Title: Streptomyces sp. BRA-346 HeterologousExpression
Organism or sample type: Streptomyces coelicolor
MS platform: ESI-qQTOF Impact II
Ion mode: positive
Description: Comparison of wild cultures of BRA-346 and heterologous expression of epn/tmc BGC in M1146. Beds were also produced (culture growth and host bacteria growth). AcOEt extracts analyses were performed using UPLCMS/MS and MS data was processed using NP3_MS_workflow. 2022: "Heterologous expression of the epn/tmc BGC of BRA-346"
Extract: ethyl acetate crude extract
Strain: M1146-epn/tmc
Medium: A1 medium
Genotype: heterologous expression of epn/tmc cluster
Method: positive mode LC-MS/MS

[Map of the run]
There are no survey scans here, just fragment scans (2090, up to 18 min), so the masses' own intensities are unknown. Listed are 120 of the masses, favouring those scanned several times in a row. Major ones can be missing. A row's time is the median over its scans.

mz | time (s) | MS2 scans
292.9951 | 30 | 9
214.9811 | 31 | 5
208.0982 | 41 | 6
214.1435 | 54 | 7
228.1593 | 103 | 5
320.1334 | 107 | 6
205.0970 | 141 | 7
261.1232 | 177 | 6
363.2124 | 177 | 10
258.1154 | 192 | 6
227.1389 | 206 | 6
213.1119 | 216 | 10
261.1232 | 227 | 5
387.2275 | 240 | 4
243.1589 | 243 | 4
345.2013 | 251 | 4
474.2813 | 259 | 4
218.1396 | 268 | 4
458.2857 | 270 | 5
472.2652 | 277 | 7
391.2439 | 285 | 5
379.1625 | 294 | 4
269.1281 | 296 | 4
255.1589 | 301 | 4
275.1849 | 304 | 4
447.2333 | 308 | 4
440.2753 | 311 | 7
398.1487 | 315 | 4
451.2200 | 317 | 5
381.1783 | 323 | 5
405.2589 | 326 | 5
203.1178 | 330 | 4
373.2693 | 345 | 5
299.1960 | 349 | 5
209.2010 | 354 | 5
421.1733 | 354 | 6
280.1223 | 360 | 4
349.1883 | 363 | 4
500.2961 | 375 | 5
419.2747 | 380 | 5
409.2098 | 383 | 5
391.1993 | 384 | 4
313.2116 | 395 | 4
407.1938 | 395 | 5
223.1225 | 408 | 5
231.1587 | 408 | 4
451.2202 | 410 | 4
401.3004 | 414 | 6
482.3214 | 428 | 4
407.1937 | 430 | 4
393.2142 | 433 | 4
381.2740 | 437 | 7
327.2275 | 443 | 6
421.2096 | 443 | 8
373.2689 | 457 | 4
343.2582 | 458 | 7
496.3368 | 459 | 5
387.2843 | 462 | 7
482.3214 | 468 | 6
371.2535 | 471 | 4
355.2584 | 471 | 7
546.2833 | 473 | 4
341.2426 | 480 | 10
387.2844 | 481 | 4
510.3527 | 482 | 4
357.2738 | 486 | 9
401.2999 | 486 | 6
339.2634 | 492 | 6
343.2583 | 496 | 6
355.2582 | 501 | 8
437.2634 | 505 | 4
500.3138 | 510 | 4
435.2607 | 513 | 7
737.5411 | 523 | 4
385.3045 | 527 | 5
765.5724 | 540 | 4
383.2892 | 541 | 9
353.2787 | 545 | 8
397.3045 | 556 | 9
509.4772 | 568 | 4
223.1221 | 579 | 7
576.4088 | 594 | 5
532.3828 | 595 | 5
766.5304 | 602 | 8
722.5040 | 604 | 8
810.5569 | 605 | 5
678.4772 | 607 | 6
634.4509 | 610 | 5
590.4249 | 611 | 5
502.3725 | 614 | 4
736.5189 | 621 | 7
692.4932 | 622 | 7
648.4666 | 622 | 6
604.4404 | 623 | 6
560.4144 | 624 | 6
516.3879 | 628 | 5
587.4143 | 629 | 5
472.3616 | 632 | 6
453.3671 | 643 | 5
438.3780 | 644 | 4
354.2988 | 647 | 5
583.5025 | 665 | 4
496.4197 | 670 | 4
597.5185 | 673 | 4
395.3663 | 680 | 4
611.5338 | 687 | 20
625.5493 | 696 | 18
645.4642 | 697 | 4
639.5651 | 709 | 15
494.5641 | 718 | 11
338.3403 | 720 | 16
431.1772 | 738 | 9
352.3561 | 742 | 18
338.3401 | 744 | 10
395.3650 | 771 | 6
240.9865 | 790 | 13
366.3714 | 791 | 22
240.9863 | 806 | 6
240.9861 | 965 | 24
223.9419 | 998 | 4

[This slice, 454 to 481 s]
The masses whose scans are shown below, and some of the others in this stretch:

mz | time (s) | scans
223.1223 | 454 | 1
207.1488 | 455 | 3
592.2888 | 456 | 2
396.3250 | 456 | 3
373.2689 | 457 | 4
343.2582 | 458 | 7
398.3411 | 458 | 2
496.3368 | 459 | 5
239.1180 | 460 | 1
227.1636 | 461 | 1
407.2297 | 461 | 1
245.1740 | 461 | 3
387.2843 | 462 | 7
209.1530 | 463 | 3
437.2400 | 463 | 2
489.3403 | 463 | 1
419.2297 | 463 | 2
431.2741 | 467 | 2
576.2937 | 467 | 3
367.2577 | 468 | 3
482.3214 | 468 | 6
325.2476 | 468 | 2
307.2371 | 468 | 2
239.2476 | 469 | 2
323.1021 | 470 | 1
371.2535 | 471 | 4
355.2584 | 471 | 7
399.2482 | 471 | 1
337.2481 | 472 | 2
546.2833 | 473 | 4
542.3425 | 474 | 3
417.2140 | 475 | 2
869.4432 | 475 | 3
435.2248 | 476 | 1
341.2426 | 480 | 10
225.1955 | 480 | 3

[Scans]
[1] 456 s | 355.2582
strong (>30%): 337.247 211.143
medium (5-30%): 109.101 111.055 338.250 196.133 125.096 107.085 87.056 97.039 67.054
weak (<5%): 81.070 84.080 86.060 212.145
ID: Composition C19H35N2O4+; not identified further.
Peak formulas, by exact mass: 67.054 C5H7+ | 81.070 C6H9+ | 84.080 C5H10N+ | 87.056 C3H7N2O+ | 97.039 C4H5N2O+ | 107.085 C8H11+ | 109.101 C8H13+ | 111.055 C5H7N2O+ | 125.096 C8H13O+ | 196.133 C11H18NO2+ | 211.143 C11H19N2O2+ | 337.247 C19H33N2O3+

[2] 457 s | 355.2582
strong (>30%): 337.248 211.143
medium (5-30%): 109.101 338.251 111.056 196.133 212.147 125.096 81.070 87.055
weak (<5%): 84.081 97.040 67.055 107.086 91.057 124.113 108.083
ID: Composition C19H35N2O4+; not identified further.
Peak formulas, by exact mass: 67.055 C5H7+ | 81.070 C6H9+ | 84.081 C5H10N+ | 87.055 C3H7N2O+ | 97.040 C4H5N2O+ | 107.086 C8H11+ | 109.101 C8H13+ | 111.056 C5H7N2O+ | 125.096 C8H13O+ | 196.133 C11H18NO2+ | 211.143 C11H19N2O2+ | 337.248 C19H33N2O3+

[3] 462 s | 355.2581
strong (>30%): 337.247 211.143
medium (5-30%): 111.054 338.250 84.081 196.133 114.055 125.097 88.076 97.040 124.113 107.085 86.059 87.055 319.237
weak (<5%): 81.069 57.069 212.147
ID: Composition C19H35N2O4+; not identified further.
Peak formulas, by exact mass: 57.069 C4H9+ | 81.069 C6H9+ | 84.081 C5H10N+ | 86.059 C4H8NO+ | 87.055 C3H7N2O+ | 88.076 C4H10NO+ | 97.040 C4H5N2O+ | 107.085 C8H11+ | 111.054 C5H7N2O+ | 114.055 C5H8NO2+ | 124.113 C8H14N+ | 125.097 C8H13O+ | 196.133 C11H18NO2+ | 211.143 C11H19N2O2+ | 319.237 C19H31N2O2+ | 337.247 C19H33N2O3+

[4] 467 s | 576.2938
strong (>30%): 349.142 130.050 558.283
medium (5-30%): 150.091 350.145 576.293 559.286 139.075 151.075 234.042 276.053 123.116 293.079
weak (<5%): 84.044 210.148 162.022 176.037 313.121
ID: Precursor loses H2O to 558.283. Tentative formulas, best first: C27H47NO10P+ 0.62; C26H46N3O9S+ 0.20. The first would be C27H46NO10P as [M+H]+. If C27H47NO10P+: fragments: 558.283 C27H45NO9P+, 349.142 C15H26O7P+, 210.148 C12H20NO2+, 151.075 C9H11O2+, 150.091 C9H12NO+, 139.075 C8H11O2+, 130.050 C5H8NO3+, 123.116 C9H15+, 84.044 C4H6NO+. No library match.

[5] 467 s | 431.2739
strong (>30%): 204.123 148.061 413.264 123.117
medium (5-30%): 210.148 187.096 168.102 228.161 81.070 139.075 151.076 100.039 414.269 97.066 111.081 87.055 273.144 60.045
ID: Ion C21H39N2O7+, likely [M+H]+ of C21H38N2O7; structure open.
Peak formulas, by exact mass: 60.045 C2H6NO+ | 81.070 C6H9+ | 87.055 C3H7N2O+ | 97.066 C6H9O+ | 100.039 C4H6NO2+ | 111.081 C7H11O+ | 123.117 C9H15+ | 139.075 C8H11O2+ | 148.061 C5H10NO4+ | 151.076 C9H11O2+ | 168.102 C9H14NO2+ | 187.096 C9H15O4+ | 204.123 C9H18NO4+ | 210.148 C12H20NO2+ | 228.161 C12H22NO3+ | 273.144 C12H21N2O5+ | 413.264 C21H37N2O6+

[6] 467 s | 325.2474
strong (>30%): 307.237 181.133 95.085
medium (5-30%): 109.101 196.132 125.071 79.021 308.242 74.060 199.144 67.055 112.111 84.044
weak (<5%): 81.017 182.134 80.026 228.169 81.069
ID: Composition C18H33N2O3+; not identified further.
Peak formulas, by exact mass: 67.055 C5H7+ | 74.060 C3H8NO+ | 81.069 C6H9+ | 84.044 C4H6NO+ | 95.085 C7H11+ | 109.101 C8H13+ | 112.111 C7H14N+ | 125.071 C6H9N2O+ | 181.133 C10H17N2O+ | 196.132 C11H18NO2+ | 199.144 C10H19N2O2+ | 307.237 C18H31N2O2+

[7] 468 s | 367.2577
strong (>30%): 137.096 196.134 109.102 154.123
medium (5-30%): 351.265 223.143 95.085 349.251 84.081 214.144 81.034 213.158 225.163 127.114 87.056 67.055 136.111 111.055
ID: Ion formula probably C20H35N2O4+.
Peak formulas, by exact mass: 67.055 C5H7+ | 81.034 C5H5O+ | 84.081 C5H10N+ | 87.056 C3H7N2O+ | 95.085 C7H11+ | 109.102 C8H13+ | 111.055 C5H7N2O+ | 136.111 C9H14N+ | 137.096 C9H13O+ | 154.123 C9H16NO+ | 196.134 C11H18NO2+ | 213.158 C11H21N2O2+ | 214.144 C11H20NO3+ | 223.143 C12H19N2O2+ | 225.163 C17H21+ | 349.251 C20H33N2O3+

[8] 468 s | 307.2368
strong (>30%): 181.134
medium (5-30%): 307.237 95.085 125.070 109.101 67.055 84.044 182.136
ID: Ion formula probably C18H31N2O2+. May be an in-source fragment.
Peak formulas, by exact mass: 67.055 C5H7+ | 84.044 C4H6NO+ | 95.085 C7H11+ | 109.101 C8H13+ | 125.070 C6H9N2O+ | 181.134 C10H17N2O+ | 307.237 C18H31N2O2+ (precursor)

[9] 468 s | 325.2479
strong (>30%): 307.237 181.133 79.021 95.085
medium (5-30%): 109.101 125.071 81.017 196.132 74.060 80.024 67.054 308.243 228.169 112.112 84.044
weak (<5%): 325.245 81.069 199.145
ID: Ion C18H33N2O3+, likely [M+H]+ of C18H32N2O3; structure open.
Peak formulas, by exact mass: 67.054 C5H7+ | 74.060 C3H8NO+ | 81.069 C6H9+ | 84.044 C4H6NO+ | 95.085 C7H11+ | 109.101 C8H13+ | 112.112 C7H14N+ | 125.071 C6H9N2O+ | 181.133 C10H17N2O+ | 196.132 C11H18NO2+ | 199.145 C10H19N2O2+ | 307.237 C18H31N2O2+ | 325.245 C18H33N2O3+ (precursor)

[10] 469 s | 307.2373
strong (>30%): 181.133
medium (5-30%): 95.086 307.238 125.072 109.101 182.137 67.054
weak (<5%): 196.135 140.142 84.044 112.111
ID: Elutes with scan 9, and the two masses fit one molecule, C18H32N2O3, as [M+H]+ there and [M+H-H2O]+ here. The ion is then C18H31N2O2+.
Peak formulas, by exact mass: 67.054 C5H7+ | 95.086 C7H11+ | 109.101 C8H13+ | 125.072 C6H9N2O+ | 140.142 C9H18N+ | 181.133 C10H17N2O+ | 196.135 C11H18NO2+ | 307.238 C18H31N2O2+ (precursor)

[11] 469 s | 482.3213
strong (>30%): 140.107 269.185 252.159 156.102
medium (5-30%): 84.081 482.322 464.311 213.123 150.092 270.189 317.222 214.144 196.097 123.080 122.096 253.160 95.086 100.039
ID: Precursor loses H2O to 464.311. Fragments with one fitting formula: 122.096 C8H12N+, 100.039 C4H6NO2+, 95.086 C7H11+, 84.081 C5H10N+. Possible markers: 84.081 (lysine or pipecolate immonium). Tentative formulas, best first: C25H44N3O6+ 0.50. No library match.

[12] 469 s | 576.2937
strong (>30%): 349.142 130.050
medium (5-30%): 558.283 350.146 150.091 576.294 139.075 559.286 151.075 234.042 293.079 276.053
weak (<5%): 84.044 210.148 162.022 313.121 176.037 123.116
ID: Precursor loses H2O to 558.283. Tentative formulas, best first: C27H47NO10P+ 0.61; C26H46N3O9S+ 0.21. The first would be C27H46NO10P as [M+H]+. If C27H47NO10P+: assigned product ions: 558.283 C27H45NO9P+, 349.142 C15H26O7P+, 210.148 C12H20NO2+, 151.075 C9H11O2+, 150.091 C9H12NO+, 139.075 C8H11O2+, 130.050 C5H8NO3+, 84.044 C4H6NO+. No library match.

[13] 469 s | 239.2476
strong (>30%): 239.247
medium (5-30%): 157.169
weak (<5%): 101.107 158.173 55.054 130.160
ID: Ion C15H31N2+, likely [M+H]+ of C15H30N2; structure open.
Peak formulas, by exact mass: 55.054 C4H7+ | 101.107 C5H13N2+ | 157.169 C9H21N2+ | 239.247 C15H31N2+ (precursor)
Candidates for C15H30N2 [M+H]+, with the chance of each: CCCCN(C=NC1CCCCC1)CCCC (in silico) 0.18 | none of these 0.82

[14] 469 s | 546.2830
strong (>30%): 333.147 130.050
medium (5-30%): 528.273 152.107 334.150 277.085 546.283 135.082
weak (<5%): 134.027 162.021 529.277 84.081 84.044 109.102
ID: Precursor loses H2O to 528.273. Tentative formulas, best first: C26H45NO9P+ 0.68; C25H44N3O8S+ 0.23. The first would be C26H44NO9P as [M+H]+. If C26H45NO9P+: assigned product ions: 528.273 C26H43NO8P+, 333.147 C15H26O6P+, 152.107 C9H14NO+, 135.082 C9H11O+, 130.050 C5H8NO3+. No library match.

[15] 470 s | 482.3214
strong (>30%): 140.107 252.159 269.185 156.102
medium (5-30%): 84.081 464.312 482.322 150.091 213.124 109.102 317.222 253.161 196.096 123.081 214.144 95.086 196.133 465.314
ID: Precursor loses H2O to 464.312. Tentative formulas, best first: C25H44N3O6+ 0.61. The first would be C25H43N3O6 as [M+H]+. If C25H44N3O6+: fragments: 464.312 C25H42N3O5+, 317.222 C19H29N2O2+, 269.185 C14H25N2O3+, 252.159 C14H22NO3+, 214.144 C11H20NO3+, 213.124 C10H17N2O3+, 196.133 C11H18NO2+, 196.096 C10H14NO3+, 156.102 C8H14NO2+, 150.091 C9H12NO+, 140.107 C8H14NO+, 123.081 C8H11O+, 109.102 C8H13+, 95.086 C7H11+, 84.081 C5H10N+. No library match.

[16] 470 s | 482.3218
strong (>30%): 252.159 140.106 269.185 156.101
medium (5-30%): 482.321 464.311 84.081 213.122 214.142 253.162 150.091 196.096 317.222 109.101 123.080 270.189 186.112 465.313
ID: Precursor loses H2O to 464.311. Tentative formulas, best first: C25H44N3O6+ 0.60. The first would be C25H43N3O6 as [M+H]+. If C25H44N3O6+: fragments: 464.311 C25H42N3O5+, 317.222 C19H29N2O2+, 269.185 C14H25N2O3+, 252.159 C14H22NO3+, 214.142 C11H20NO3+, 213.122 C10H17N2O3+, 196.096 C10H14NO3+, 186.112 C9H16NO3+, 156.101 C8H14NO2+, 150.091 C9H12NO+, 140.106 C8H14NO+, 123.080 C8H11O+, 109.101 C8H13+, 84.081 C5H10N+. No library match.

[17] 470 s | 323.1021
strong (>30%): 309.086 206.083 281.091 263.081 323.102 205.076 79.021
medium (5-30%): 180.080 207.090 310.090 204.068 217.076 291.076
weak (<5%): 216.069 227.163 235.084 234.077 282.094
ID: Ion C18H15N2O4+, likely [M+H]+ of C18H14N2O4; structure open.
Peak formulas, by exact mass: 180.080 C13H10N+ | 205.076 C14H9N2+ | 207.090 C14H11N2+ | 217.076 C15H9N2+ | 234.077 C12H12NO4+ | 263.081 C16H11N2O2+ | 281.091 C16H13N2O3+ | 291.076 C17H11N2O3+ | 309.086 C17H13N2O4+ | 323.102 C18H15N2O4+ (precursor)
Candidates for C18H14N2O4 [M+H]+, with the chance of each: COC(=O)c1cc2c([nH]c3ccccc32)c(-c2ccc(CO)o2)n1 0.48 | none of these 0.52

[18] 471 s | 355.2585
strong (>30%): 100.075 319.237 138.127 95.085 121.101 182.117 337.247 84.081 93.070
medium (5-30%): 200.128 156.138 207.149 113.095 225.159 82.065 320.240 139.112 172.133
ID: Ion C19H35N2O4+, likely [M+H]+ of C19H34N2O4; structure open.
Peak formulas, by exact mass: 82.065 C5H8N+ | 84.081 C5H10N+ | 93.070 C7H9+ | 95.085 C7H11+ | 100.075 C5H10NO+ | 113.095 C7H13O+ | 121.101 C9H13+ | 138.127 C9H16N+ | 139.112 C9H15O+ | 156.138 C9H18NO+ | 172.133 C9H18NO2+ | 182.117 C10H16NO2+ | 200.128 C10H18NO3+ | 207.149 C12H19N2O+ | 225.159 C12H21N2O2+ | 319.237 C19H31N2O2+ | 337.247 C19H33N2O3+

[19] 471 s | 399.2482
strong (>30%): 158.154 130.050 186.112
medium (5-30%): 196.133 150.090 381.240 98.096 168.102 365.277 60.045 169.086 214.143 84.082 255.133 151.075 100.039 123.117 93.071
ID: Ion C20H35N2O6+, likely [M+H]+ of C20H34N2O6; structure open.
Peak formulas, by exact mass: 60.045 C2H6NO+ | 84.082 C5H10N+ | 93.071 C7H9+ | 98.096 C6H12N+ | 100.039 C4H6NO2+ | 123.117 C9H15+ | 130.050 C5H8NO3+ | 150.090 C9H12NO+ | 151.075 C9H11O2+ | 158.154 C9H20NO+ | 168.102 C9H14NO2+ | 169.086 C9H13O3+ | 186.112 C9H16NO3+ | 196.133 C11H18NO2+ | 214.143 C11H20NO3+ | 255.133 C12H19N2O4+ | 381.240 C20H33N2O5+
Candidates for C20H34N2O6 [M+H]+, with the chance of each: Eponemycin, C=C(C)CC(NC(=O)C(CO)NC(=O)CCCCC(C)C)C(=O)C1(CO)CO1 0.38 | none of these 0.62

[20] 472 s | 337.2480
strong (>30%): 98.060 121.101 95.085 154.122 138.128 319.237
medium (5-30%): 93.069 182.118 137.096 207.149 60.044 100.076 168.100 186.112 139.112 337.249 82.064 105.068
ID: Ion formula probably C19H33N2O3+. This ion alone may not settle the call.
Peak formulas, by exact mass: 60.044 C2H6NO+ | 82.064 C5H8N+ | 93.069 C7H9+ | 95.085 C7H11+ | 98.060 C5H8NO+ | 100.076 C5H10NO+ | 121.101 C9H13+ | 137.096 C9H13O+ | 138.128 C9H16N+ | 139.112 C9H15O+ | 154.122 C9H16NO+ | 168.100 C9H14NO2+ | 182.118 C10H16NO2+ | 186.112 C9H16NO3+ | 207.149 C12H19N2O+ | 319.237 C19H31N2O2+ | 337.249 C19H33N2O3+ (precursor)

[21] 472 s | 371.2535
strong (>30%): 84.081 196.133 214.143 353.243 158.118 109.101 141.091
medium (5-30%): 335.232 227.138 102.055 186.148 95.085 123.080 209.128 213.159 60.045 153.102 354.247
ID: Ion C19H35N2O5+, likely [M+H]+ of C19H34N2O5; structure open.
Peak formulas, by exact mass: 60.045 C2H6NO+ | 84.081 C5H10N+ | 95.085 C7H11+ | 102.055 C4H8NO2+ | 109.101 C8H13+ | 123.080 C8H11O+ | 141.091 C8H13O2+ | 153.102 C8H13N2O+ | 158.118 C8H16NO2+ | 186.148 C10H20NO2+ | 196.133 C11H18NO2+ | 209.128 C11H17N2O2+ | 213.159 C11H21N2O2+ | 214.143 C11H20NO3+ | 227.138 C11H19N2O3+ | 335.232 C19H31N2O3+ | 353.243 C19H33N2O4+

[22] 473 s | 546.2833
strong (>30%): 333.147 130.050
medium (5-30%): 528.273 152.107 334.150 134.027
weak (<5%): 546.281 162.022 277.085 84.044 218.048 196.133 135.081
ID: Precursor loses H2O to 528.273. Tentative formulas, best first: C26H45NO9P+ 0.58; C25H44N3O8S+ 0.24. The first would be C26H44NO9P as [M+H]+. If C26H45NO9P+: assigned ions: 528.273 C26H43NO8P+, 333.147 C15H26O6P+, 152.107 C9H14NO+, 130.050 C5H8NO3+. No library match.

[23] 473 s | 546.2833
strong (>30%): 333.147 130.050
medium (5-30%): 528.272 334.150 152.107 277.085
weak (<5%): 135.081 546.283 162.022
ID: Precursor loses H2O to 528.272. Tentative formulas, best first: C26H45NO9P+ 0.44; C25H44N3O8S+ 0.10. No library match.

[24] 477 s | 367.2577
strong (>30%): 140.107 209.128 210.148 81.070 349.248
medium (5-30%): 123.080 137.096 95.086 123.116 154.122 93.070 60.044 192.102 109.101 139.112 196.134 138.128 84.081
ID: Ion formula probably C20H35N2O4+.
Peak formulas, by exact mass: 60.044 C2H6NO+ | 81.070 C6H9+ | 84.081 C5H10N+ | 93.070 C7H9+ | 95.086 C7H11+ | 109.101 C8H13+ | 123.080 C8H11O+ | 123.116 C9H15+ | 137.096 C9H13O+ | 138.128 C9H16N+ | 139.112 C9H15O+ | 140.107 C8H14NO+ | 154.122 C9H16NO+ | 192.102 C11H14NO2+ | 196.134 C11H18NO2+ | 209.128 C11H17N2O2+ | 210.148 C12H20NO2+ | 349.248 C20H33N2O3+

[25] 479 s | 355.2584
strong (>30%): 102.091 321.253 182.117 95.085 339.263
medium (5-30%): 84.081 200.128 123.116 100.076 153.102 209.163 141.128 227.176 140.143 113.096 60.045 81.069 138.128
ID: Ion formula probably C19H35N2O4+.
Peak formulas, by exact mass: 60.045 C2H6NO+ | 81.069 C6H9+ | 84.081 C5H10N+ | 95.085 C7H11+ | 100.076 C5H10NO+ | 102.091 C5H12NO+ | 113.096 C7H13O+ | 123.116 C9H15+ | 138.128 C9H16N+ | 140.143 C9H18N+ | 141.128 C9H17O+ | 153.102 C8H13N2O+ | 182.117 C10H16NO2+ | 200.128 C10H18NO3+ | 209.163 C12H21N2O+ | 227.176 C12H23N2O2+

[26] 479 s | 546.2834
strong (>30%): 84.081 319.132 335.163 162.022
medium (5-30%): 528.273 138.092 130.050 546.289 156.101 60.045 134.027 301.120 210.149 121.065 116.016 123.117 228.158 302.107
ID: Precursor loses H2O to 528.273. Fragments with one fitting formula: 130.050 C5H8NO3+, 123.117 C9H15+, 84.081 C5H10N+, 60.045 C2H6NO+. Possible markers: 84.081 (lysine or pipecolate immonium). Tentative formulas, best first: C25H44N3O8S+ 0.22. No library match.

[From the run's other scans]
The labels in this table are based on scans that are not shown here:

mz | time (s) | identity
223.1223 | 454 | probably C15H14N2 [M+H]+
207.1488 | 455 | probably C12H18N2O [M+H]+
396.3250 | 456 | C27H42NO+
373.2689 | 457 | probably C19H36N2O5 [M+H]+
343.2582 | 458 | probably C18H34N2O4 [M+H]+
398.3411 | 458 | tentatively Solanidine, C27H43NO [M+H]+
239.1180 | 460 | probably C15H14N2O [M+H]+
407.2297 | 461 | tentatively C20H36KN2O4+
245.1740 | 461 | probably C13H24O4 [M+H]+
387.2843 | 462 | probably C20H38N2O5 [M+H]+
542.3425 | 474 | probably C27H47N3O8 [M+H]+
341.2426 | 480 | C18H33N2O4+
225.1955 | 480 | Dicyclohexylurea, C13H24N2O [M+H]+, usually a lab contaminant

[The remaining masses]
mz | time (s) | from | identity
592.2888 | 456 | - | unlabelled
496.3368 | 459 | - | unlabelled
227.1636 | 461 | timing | probably [M+H-H2O]+ of the molecule that gives 245.1740 (C13H24O4)
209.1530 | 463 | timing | probably [M+H-2H2O]+ of the molecule that gives 245.1740 (C13H24O4)
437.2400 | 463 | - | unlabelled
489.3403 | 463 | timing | probably [2M+H]+ of the molecule that gives 245.1740 (C13H24O4)
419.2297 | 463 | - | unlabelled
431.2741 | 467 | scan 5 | probably C21H38N2O7 [M+H]+
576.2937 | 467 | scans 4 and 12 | unlabelled
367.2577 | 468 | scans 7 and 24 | tentatively C20H35N2O4+
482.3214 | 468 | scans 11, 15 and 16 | unlabelled
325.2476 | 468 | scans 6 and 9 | probably C18H32N2O3 [M+H]+
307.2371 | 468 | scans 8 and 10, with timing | probably [M+H-H2O]+ of the molecule that gives 325.2476 (C18H32N2O3)
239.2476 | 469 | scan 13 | probably C15H30N2 [M+H]+
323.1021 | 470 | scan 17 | probably C18H14N2O4 [M+H]+
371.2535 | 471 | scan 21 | probably C19H34N2O5 [M+H]+
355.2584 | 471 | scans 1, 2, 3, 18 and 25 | probably C19H34N2O4 [M+H]+
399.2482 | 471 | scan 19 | probably C20H34N2O6 [M+H]+
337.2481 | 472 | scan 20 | tentatively C19H33N2O3+
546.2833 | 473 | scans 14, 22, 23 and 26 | unlabelled
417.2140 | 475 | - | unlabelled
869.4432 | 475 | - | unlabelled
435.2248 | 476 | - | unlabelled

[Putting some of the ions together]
- At 461 s, 4 masses probably come from one molecule, C13H24O4: 245.1740 [M+H]+, 227.1636 [M+H-H2O]+, 209.1530 [M+H-2H2O]+ and 489.3403 [2M+H]+.
- At 468 s, 2 masses probably come from one molecule, C18H32N2O3: 325.2476 [M+H]+ and 307.2371 [M+H-H2O]+.